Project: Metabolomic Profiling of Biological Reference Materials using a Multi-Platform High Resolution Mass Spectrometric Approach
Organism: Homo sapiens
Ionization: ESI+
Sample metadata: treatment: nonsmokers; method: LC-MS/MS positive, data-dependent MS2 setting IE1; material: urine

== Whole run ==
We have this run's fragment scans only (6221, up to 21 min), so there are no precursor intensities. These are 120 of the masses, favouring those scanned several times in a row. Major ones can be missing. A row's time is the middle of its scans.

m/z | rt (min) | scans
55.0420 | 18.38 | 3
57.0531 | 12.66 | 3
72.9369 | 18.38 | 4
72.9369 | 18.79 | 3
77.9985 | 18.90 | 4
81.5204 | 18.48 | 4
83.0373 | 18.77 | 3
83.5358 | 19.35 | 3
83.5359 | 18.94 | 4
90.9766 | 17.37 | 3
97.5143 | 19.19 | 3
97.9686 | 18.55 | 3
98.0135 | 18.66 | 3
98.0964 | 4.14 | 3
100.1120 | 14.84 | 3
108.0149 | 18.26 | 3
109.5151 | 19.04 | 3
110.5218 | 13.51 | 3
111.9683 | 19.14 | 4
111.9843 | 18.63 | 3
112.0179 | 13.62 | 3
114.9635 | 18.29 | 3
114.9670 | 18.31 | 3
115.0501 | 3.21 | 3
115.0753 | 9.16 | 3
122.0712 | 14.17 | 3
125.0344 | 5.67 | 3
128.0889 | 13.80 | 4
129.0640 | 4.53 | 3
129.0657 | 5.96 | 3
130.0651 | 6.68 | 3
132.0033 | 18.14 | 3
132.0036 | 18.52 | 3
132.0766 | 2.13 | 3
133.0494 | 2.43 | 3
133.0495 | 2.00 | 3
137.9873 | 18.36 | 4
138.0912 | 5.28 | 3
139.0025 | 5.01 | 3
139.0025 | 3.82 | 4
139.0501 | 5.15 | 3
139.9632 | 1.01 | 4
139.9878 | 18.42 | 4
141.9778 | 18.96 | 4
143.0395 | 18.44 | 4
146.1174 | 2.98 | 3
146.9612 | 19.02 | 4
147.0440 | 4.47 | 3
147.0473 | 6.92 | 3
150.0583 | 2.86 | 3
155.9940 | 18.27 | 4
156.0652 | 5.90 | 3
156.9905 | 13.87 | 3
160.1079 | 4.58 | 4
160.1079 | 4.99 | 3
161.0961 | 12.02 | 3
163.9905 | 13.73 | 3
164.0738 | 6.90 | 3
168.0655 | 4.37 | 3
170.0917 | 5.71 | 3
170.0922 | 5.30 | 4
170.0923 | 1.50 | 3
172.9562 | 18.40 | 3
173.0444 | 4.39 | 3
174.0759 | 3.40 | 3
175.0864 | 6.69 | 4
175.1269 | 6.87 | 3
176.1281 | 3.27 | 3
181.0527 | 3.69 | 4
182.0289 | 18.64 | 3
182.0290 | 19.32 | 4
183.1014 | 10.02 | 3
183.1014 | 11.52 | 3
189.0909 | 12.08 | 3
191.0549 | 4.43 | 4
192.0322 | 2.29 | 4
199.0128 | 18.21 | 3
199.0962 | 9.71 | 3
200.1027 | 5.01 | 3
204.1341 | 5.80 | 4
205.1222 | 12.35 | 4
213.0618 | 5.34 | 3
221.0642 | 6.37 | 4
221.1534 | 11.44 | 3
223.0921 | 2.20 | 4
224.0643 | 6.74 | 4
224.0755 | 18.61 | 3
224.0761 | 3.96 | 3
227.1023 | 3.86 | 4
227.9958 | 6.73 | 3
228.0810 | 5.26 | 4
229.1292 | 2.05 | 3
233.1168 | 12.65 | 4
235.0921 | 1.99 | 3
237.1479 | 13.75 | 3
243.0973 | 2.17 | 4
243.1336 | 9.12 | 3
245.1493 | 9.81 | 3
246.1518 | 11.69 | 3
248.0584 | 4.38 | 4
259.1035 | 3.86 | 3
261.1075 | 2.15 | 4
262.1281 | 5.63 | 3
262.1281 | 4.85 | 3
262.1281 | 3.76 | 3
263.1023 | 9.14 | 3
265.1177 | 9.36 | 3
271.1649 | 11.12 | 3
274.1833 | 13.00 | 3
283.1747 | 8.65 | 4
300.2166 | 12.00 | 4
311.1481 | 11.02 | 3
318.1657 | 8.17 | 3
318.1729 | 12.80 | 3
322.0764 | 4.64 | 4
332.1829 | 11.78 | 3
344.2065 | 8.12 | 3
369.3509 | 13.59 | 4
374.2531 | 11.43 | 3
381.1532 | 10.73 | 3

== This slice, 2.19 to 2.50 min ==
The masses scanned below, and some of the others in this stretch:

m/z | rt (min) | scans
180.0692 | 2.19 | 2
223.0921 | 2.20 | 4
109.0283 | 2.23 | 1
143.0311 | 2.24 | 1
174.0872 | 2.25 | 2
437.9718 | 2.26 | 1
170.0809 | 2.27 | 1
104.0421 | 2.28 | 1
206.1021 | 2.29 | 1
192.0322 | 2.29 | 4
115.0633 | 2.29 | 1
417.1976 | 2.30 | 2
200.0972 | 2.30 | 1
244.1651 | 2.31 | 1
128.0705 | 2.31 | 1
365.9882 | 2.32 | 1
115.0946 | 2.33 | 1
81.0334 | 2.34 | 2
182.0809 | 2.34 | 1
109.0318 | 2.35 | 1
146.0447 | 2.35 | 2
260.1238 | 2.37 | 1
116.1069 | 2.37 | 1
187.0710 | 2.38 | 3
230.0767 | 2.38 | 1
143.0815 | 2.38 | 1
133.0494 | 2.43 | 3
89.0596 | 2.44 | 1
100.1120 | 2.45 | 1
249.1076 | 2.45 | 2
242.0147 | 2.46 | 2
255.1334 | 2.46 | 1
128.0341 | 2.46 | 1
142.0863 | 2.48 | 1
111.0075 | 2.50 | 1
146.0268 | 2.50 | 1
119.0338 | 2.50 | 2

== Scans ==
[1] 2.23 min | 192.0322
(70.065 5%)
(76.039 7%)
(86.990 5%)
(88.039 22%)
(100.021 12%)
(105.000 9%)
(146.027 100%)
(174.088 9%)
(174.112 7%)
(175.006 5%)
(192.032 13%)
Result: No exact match. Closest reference: a known compound, CC(NC(CS)C(=O)O)C(=O)O ([M+H]+ 194.0482), shifted by -2.0157 (-H2). That gives C6H9NO4S ([M+H]+). Likely change: two fewer hydrogens (one more ring or double bond). The scaffold is a hypothesis.
Peak formulas, by exact mass: m/z 86.990 C3H3OS+; m/z 88.039 C3H6NO2+; m/z 100.021 C4H6NS+ (loss of C2H4O4); m/z 105.000 C3H5O2S+ (loss of C3H5NO2); m/z 146.027 C5H8NO2S+ (loss of CH2O2); m/z 192.032 precursor

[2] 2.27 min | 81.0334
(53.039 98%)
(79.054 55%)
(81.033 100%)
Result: The ion is C5H5O+. Estimated probability 0.97.
Peak formulas, by exact mass: m/z 53.039 C4H5+ (loss of CO); m/z 81.033 precursor

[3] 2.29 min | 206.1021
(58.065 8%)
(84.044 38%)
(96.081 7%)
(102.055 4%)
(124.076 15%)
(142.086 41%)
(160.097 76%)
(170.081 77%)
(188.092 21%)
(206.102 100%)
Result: Likely formula C8H15NO5 ([M+H]+, ion C8H16NO5+). Estimated probability 1.00. Likely class: Carboxylic acids and derivatives.
Peak formulas, by exact mass: m/z 58.065 C3H8N+; m/z 84.044 C4H6NO+; m/z 96.081 C6H10N+; m/z 102.055 C4H8NO2+; m/z 124.076 C7H10NO+; m/z 142.086 C7H12NO2+ (loss of CH2O2 + H2O); m/z 160.097 C7H14NO3+ (loss of CH2O2); m/z 170.081 C8H12NO3+ (loss of 2 H2O); m/z 188.092 C8H14NO4+ (loss of H2O); m/z 206.102 precursor

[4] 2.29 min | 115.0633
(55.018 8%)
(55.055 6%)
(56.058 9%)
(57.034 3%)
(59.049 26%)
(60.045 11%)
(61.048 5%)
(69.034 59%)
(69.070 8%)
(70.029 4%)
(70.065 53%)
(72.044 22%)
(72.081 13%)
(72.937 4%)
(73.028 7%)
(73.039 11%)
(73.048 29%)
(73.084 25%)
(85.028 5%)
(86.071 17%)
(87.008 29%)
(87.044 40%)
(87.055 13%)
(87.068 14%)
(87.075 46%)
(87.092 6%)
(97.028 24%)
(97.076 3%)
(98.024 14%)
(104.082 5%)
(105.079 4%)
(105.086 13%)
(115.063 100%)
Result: Mass differences fit CO to 87.068. Low-mass fragments fit 87.055 C3H7N2O+, 87.044 C4H7O2+, 85.028 C4H5O2+, 73.028 C3H5O2+, 72.044 C3H6NO+, 70.065 C4H8N+, 70.029 C3H4NO+, 69.070 C5H9+, 69.034 C4H5O+, 60.045 C2H6NO+, 59.049 C3H7O+, 57.034 C3H5O+, 55.055 C4H7+, 55.018 C3H3O+. Often a marker: 70.065 (proline immonium); isomers are possible. Formula: undetermined. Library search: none.

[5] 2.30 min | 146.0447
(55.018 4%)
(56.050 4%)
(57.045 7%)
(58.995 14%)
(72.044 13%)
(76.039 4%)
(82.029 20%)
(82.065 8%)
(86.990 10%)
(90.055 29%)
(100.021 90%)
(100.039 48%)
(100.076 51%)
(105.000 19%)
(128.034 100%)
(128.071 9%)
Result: The ion is C5H8NO4+. Estimated probability 1.00.
Candidates for C5H7NO4 [M+H]+, with the chance of each: 2-iminopentanedioic acid, N=C(CCC(=O)O)C(=O)O, p=0.14; something else, p=0.86
Peak formulas, by exact mass: m/z 55.018 C3H3O+ (loss of C2H5NO3); m/z 56.050 C3H6N+ (loss of C2H2O4); m/z 72.044 C3H6NO+ (loss of C2H2O3); m/z 76.039 C2H6NO2+ (loss of C3H2O2); m/z 82.029 C4H4NO+ (loss of CH2O2 + H2O); m/z 90.055 C3H8NO2+ (loss of C2O2); m/z 100.039 C4H6NO2+ (loss of CH2O2); m/z 128.034 C5H6NO3+ (loss of H2O)

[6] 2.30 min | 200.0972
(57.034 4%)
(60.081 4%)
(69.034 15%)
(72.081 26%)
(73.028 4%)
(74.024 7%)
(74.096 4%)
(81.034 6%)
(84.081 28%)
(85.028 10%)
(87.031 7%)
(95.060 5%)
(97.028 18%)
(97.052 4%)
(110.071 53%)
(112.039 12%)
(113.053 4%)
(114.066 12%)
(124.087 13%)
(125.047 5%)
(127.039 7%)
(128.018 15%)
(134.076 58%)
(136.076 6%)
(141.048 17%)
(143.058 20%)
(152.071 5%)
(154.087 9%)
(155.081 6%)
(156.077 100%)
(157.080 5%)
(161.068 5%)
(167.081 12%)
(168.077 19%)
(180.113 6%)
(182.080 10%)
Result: Low-mass fragments fit 124.087 C6H10N3+, 110.071 C5H8N3+. Often a marker: 110.071 (histidine immonium); isomers are possible. Formula: undetermined. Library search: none.

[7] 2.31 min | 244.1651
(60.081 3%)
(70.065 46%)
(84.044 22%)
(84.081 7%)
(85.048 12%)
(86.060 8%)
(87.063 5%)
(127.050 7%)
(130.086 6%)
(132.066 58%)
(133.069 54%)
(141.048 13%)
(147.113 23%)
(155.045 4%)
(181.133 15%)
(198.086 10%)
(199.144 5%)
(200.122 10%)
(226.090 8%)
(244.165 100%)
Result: Likely formula C11H21N3O3 ([M+H]+, ion C11H22N3O3+). Estimated probability 0.98. Likely class: Carboxylic acids and derivatives.
Candidates for C11H21N3O3 [M+H]+, with the chance of each: N6-Prolyl-Lysine, NC(CCCCNC(=O)C1CCCN1)C(=O)O, p=0.49; prolyllysine, NCCCCC(NC(=O)C1CCCN1)C(=O)O, p=0.07; something else, p=0.44
Peak formulas, by exact mass: m/z 60.081 C3H10N+; m/z 70.065 C4H8N+; m/z 84.044 C4H6NO+; m/z 84.081 C5H10N+; m/z 86.060 C4H8NO+; m/z 127.050 C5H7N2O2+; m/z 130.086 C6H12NO2+; m/z 132.066 C5H10NO3+; m/z 147.113 C6H15N2O2+ (loss of C5H7NO); m/z 181.133 C10H17N2O+ (loss of CH5NO2); m/z 199.144 C10H19N2O2+ (loss of CH3NO); m/z 244.165 precursor

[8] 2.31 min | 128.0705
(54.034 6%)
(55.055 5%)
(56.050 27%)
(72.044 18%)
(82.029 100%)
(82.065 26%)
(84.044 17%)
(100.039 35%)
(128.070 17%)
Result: The ion is C6H10NO2+. Estimated probability 1.00.
Peak formulas, by exact mass: m/z 54.034 C3H4N+ (loss of C3H6O2); m/z 55.055 C4H7+ (loss of C2H3NO2); m/z 56.050 C3H6N+ (loss of C3H4O2); m/z 72.044 C3H6NO+ (loss of C3H4O); m/z 82.029 C4H4NO+ (loss of C2H6O); m/z 82.065 C5H8N+ (loss of CH2O2); m/z 84.044 C4H6NO+ (loss of C2H4O); m/z 100.039 C4H6NO2+ (loss of C2H4); m/z 128.070 precursor

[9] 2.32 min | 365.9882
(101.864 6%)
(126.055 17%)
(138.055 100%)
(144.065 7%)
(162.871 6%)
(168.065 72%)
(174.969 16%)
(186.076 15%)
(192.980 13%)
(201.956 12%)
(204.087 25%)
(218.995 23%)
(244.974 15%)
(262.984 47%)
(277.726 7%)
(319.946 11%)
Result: Mass differences fit C2H6O to 319.946. Low-mass fragments fit 144.065 C6H10NO3+, 138.055 C7H8NO2+, 126.055 C6H8NO2+. Formula: undetermined. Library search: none.

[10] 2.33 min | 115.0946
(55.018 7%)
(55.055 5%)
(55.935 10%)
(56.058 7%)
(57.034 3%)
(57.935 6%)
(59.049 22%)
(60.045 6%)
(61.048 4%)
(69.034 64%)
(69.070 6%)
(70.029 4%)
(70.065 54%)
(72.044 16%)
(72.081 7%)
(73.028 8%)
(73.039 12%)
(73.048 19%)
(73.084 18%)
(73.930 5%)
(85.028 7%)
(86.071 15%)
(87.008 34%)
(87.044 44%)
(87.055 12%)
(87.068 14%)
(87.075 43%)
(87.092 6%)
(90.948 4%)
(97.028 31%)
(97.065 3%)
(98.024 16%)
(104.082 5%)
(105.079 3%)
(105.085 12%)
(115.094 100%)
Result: The ion is C6H12NO+. What was isolated is the M+1 isotope of that ion.

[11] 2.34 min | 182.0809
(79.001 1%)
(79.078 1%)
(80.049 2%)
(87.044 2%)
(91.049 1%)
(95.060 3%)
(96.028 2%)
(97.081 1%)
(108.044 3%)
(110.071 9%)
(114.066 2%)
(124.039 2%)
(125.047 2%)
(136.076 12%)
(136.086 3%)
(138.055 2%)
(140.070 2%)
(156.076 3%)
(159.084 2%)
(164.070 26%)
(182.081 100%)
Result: Likely formula C9H11NO3 ([M+H]+, ion C9H12NO3+). Estimated probability 0.97.
Peak formulas, by exact mass: m/z 80.049 C5H6N+; m/z 87.044 C4H7O2+ (loss of C5H5NO); m/z 108.044 C6H6NO+ (loss of C3H6O2); m/z 124.039 C6H6NO2+ (loss of C3H6O); m/z 136.076 C8H10NO+ (loss of CH2O2); m/z 138.055 C7H8NO2+ (loss of C2H4O); m/z 140.070 C7H10NO2+ (loss of C2H2O); m/z 164.070 C9H10NO2+ (loss of H2O); m/z 182.081 precursor

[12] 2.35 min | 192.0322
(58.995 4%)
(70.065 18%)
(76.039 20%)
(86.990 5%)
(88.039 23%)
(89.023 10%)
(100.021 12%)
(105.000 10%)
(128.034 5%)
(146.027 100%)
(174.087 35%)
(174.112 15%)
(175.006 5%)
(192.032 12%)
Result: Likely formula C6H9NO4S ([M+H]+, ion C6H10NO4S+). Estimated probability 0.88. Likely class: Carboxylic acids and derivatives.
Candidates for C6H9NO4S [M+H]+, with the chance of each: 2-methyl-1,3-thiazolidine-2,4-dicarboxylic acid, CC1(C(=O)O)NC(C(=O)O)CS1, p=0.19; 2-(carboxymethyl)-1,3-thiazolidine-4-carboxylic acid, O=C(O)CC1NC(C(=O)O)CS1, p=0.12; thiomorpholine-3,5-dicarboxylic acid, O=C(O)C1CSCC(C(=O)O)N1, p=0.05; something else, p=0.64
Peak formulas, by exact mass: m/z 58.995 C2H3S+; m/z 70.065 C4H8N+; m/z 76.039 C2H6NO2+; m/z 86.990 C3H3OS+; m/z 88.039 C3H6NO2+; m/z 89.023 C3H5O3+; m/z 100.021 C4H6NS+ (loss of C2H4O4); m/z 105.000 C3H5O2S+ (loss of C3H5NO2); m/z 128.034 C5H6NO3+ (loss of CH4OS); m/z 146.027 C5H8NO2S+ (loss of CH2O2); m/z 175.006 C6H7O4S+ (loss of NH3); m/z 192.032 precursor

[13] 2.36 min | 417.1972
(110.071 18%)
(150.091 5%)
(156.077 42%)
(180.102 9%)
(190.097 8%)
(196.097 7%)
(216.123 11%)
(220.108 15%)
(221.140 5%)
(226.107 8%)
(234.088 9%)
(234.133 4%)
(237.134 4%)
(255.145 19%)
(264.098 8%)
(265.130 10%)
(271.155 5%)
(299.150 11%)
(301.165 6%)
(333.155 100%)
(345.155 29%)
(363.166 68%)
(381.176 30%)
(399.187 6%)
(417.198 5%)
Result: Likely formula C17H28N4O8 ([M+H]+, ion C17H29N4O8+). Estimated probability 0.96. Likely class: Carboxylic acids and derivatives.
Candidates for C17H28N4O8 [M+H]+, with the chance of each: CC(C)C(NCC(=O)C(O)C(O)C(O)CO)C(=O)NC(Cc1cnc[nH]1)C(=O)O (in silico), p=0.09; CC(C)C(NCC1(O)OCC(O)C(O)C1O)C(=O)NC(Cc1cnc[nH]1)C(=O)O, p=0.08; CC(C)C(NCC1(O)OC(CO)C(O)C1O)C(=O)NC(Cc1cnc[nH]1)C(=O)O, p=0.06; something else, p=0.77
Peak formulas, by exact mass: m/z 110.071 C5H8N3+; m/z 150.091 C9H12NO+; m/z 156.077 C6H10N3O2+; m/z 180.102 C10H14NO2+; m/z 190.097 C10H12N3O+; m/z 196.097 C10H14NO3+; m/z 216.123 C10H18NO4+; m/z 220.108 C11H14N3O2+; m/z 221.140 C11H17N4O+; m/z 226.107 C11H16NO4+; m/z 234.133 C10H20NO5+; m/z 237.134 C11H17N4O2+; m/z 255.145 C11H19N4O3+; m/z 265.130 C12H17N4O3+; m/z 363.166 C17H23N4O5+ (loss of 3 H2O); m/z 381.176 C17H25N4O6+ (loss of 2 H2O); m/z 399.187 C17H27N4O7+ (loss of H2O); m/z 417.198 precursor

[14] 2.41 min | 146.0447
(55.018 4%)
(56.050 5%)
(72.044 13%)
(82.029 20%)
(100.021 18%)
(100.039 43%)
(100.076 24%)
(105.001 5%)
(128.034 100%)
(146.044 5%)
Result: The ion is C5H8NO4+. Estimated probability 1.00.
Candidates for C5H7NO4 [M+H]+, with the chance of each: 2-iminopentanedioic acid, N=C(CCC(=O)O)C(=O)O, p=0.15; something else, p=0.85
Peak formulas, by exact mass: m/z 55.018 C3H3O+ (loss of C2H5NO3); m/z 56.050 C3H6N+ (loss of C2H2O4); m/z 72.044 C3H6NO+ (loss of C2H2O3); m/z 82.029 C4H4NO+ (loss of CH2O2 + H2O); m/z 100.039 C4H6NO2+ (loss of CH2O2); m/z 128.034 C5H6NO3+ (loss of H2O); m/z 146.044 precursor

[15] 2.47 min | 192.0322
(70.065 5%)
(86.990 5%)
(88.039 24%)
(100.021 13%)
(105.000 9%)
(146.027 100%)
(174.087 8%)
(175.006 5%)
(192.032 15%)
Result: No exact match. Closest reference: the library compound, CC(NC(CS)C(=O)O)C(=O)O ([M+H]+ 194.0482), shifted by -2.0157 (-H2). That gives C6H9NO4S ([M+H]+). Suggests two fewer hydrogens (one more ring or double bond).
Peak formulas, by exact mass: m/z 86.990 C3H3OS+; m/z 88.039 C3H6NO2+; m/z 100.021 C4H6NS+ (loss of C2H4O4); m/z 105.000 C3H5O2S+ (loss of C3H5NO2); m/z 146.027 C5H8NO2S+ (loss of CH2O2); m/z 192.032 precursor

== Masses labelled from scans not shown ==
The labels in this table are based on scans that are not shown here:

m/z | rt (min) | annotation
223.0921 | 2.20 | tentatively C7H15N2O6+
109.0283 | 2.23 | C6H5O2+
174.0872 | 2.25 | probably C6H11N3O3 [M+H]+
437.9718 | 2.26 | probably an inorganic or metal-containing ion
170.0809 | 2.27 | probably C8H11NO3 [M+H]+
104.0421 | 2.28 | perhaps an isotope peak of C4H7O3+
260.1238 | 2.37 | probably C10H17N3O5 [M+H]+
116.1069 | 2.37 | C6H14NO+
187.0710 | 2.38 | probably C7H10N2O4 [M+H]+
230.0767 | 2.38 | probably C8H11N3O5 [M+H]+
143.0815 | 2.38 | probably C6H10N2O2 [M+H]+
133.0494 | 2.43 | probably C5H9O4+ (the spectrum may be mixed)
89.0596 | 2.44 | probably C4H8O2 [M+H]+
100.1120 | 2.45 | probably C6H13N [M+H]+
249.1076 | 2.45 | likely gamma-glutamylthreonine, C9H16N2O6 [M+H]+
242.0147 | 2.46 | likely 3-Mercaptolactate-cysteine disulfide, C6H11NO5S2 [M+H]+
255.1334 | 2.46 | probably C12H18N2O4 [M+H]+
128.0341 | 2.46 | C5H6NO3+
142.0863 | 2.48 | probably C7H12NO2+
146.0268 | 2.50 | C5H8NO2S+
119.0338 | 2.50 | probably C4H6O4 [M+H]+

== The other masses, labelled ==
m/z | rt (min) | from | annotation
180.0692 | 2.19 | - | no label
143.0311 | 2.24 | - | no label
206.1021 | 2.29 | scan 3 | probably C8H15NO5 [M+H]+
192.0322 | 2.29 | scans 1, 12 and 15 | probably C6H9NO4S [M+H]+
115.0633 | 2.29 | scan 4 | no label
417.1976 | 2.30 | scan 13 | probably C17H28N4O8 [M+H]+
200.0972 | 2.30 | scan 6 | no label
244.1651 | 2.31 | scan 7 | probably C11H21N3O3 [M+H]+
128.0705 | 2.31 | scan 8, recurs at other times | C6H10NO2+ (perhaps background, or a peak's tail)
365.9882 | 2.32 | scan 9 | no label
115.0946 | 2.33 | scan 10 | perhaps an isotope peak of C6H12NO+
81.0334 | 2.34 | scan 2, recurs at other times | C5H5O+ (perhaps background, or a peak's tail)
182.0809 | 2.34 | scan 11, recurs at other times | probably C9H11NO3 [M+H]+ (perhaps background, or a peak's tail)
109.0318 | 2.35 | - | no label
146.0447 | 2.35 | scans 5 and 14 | C5H8NO4+
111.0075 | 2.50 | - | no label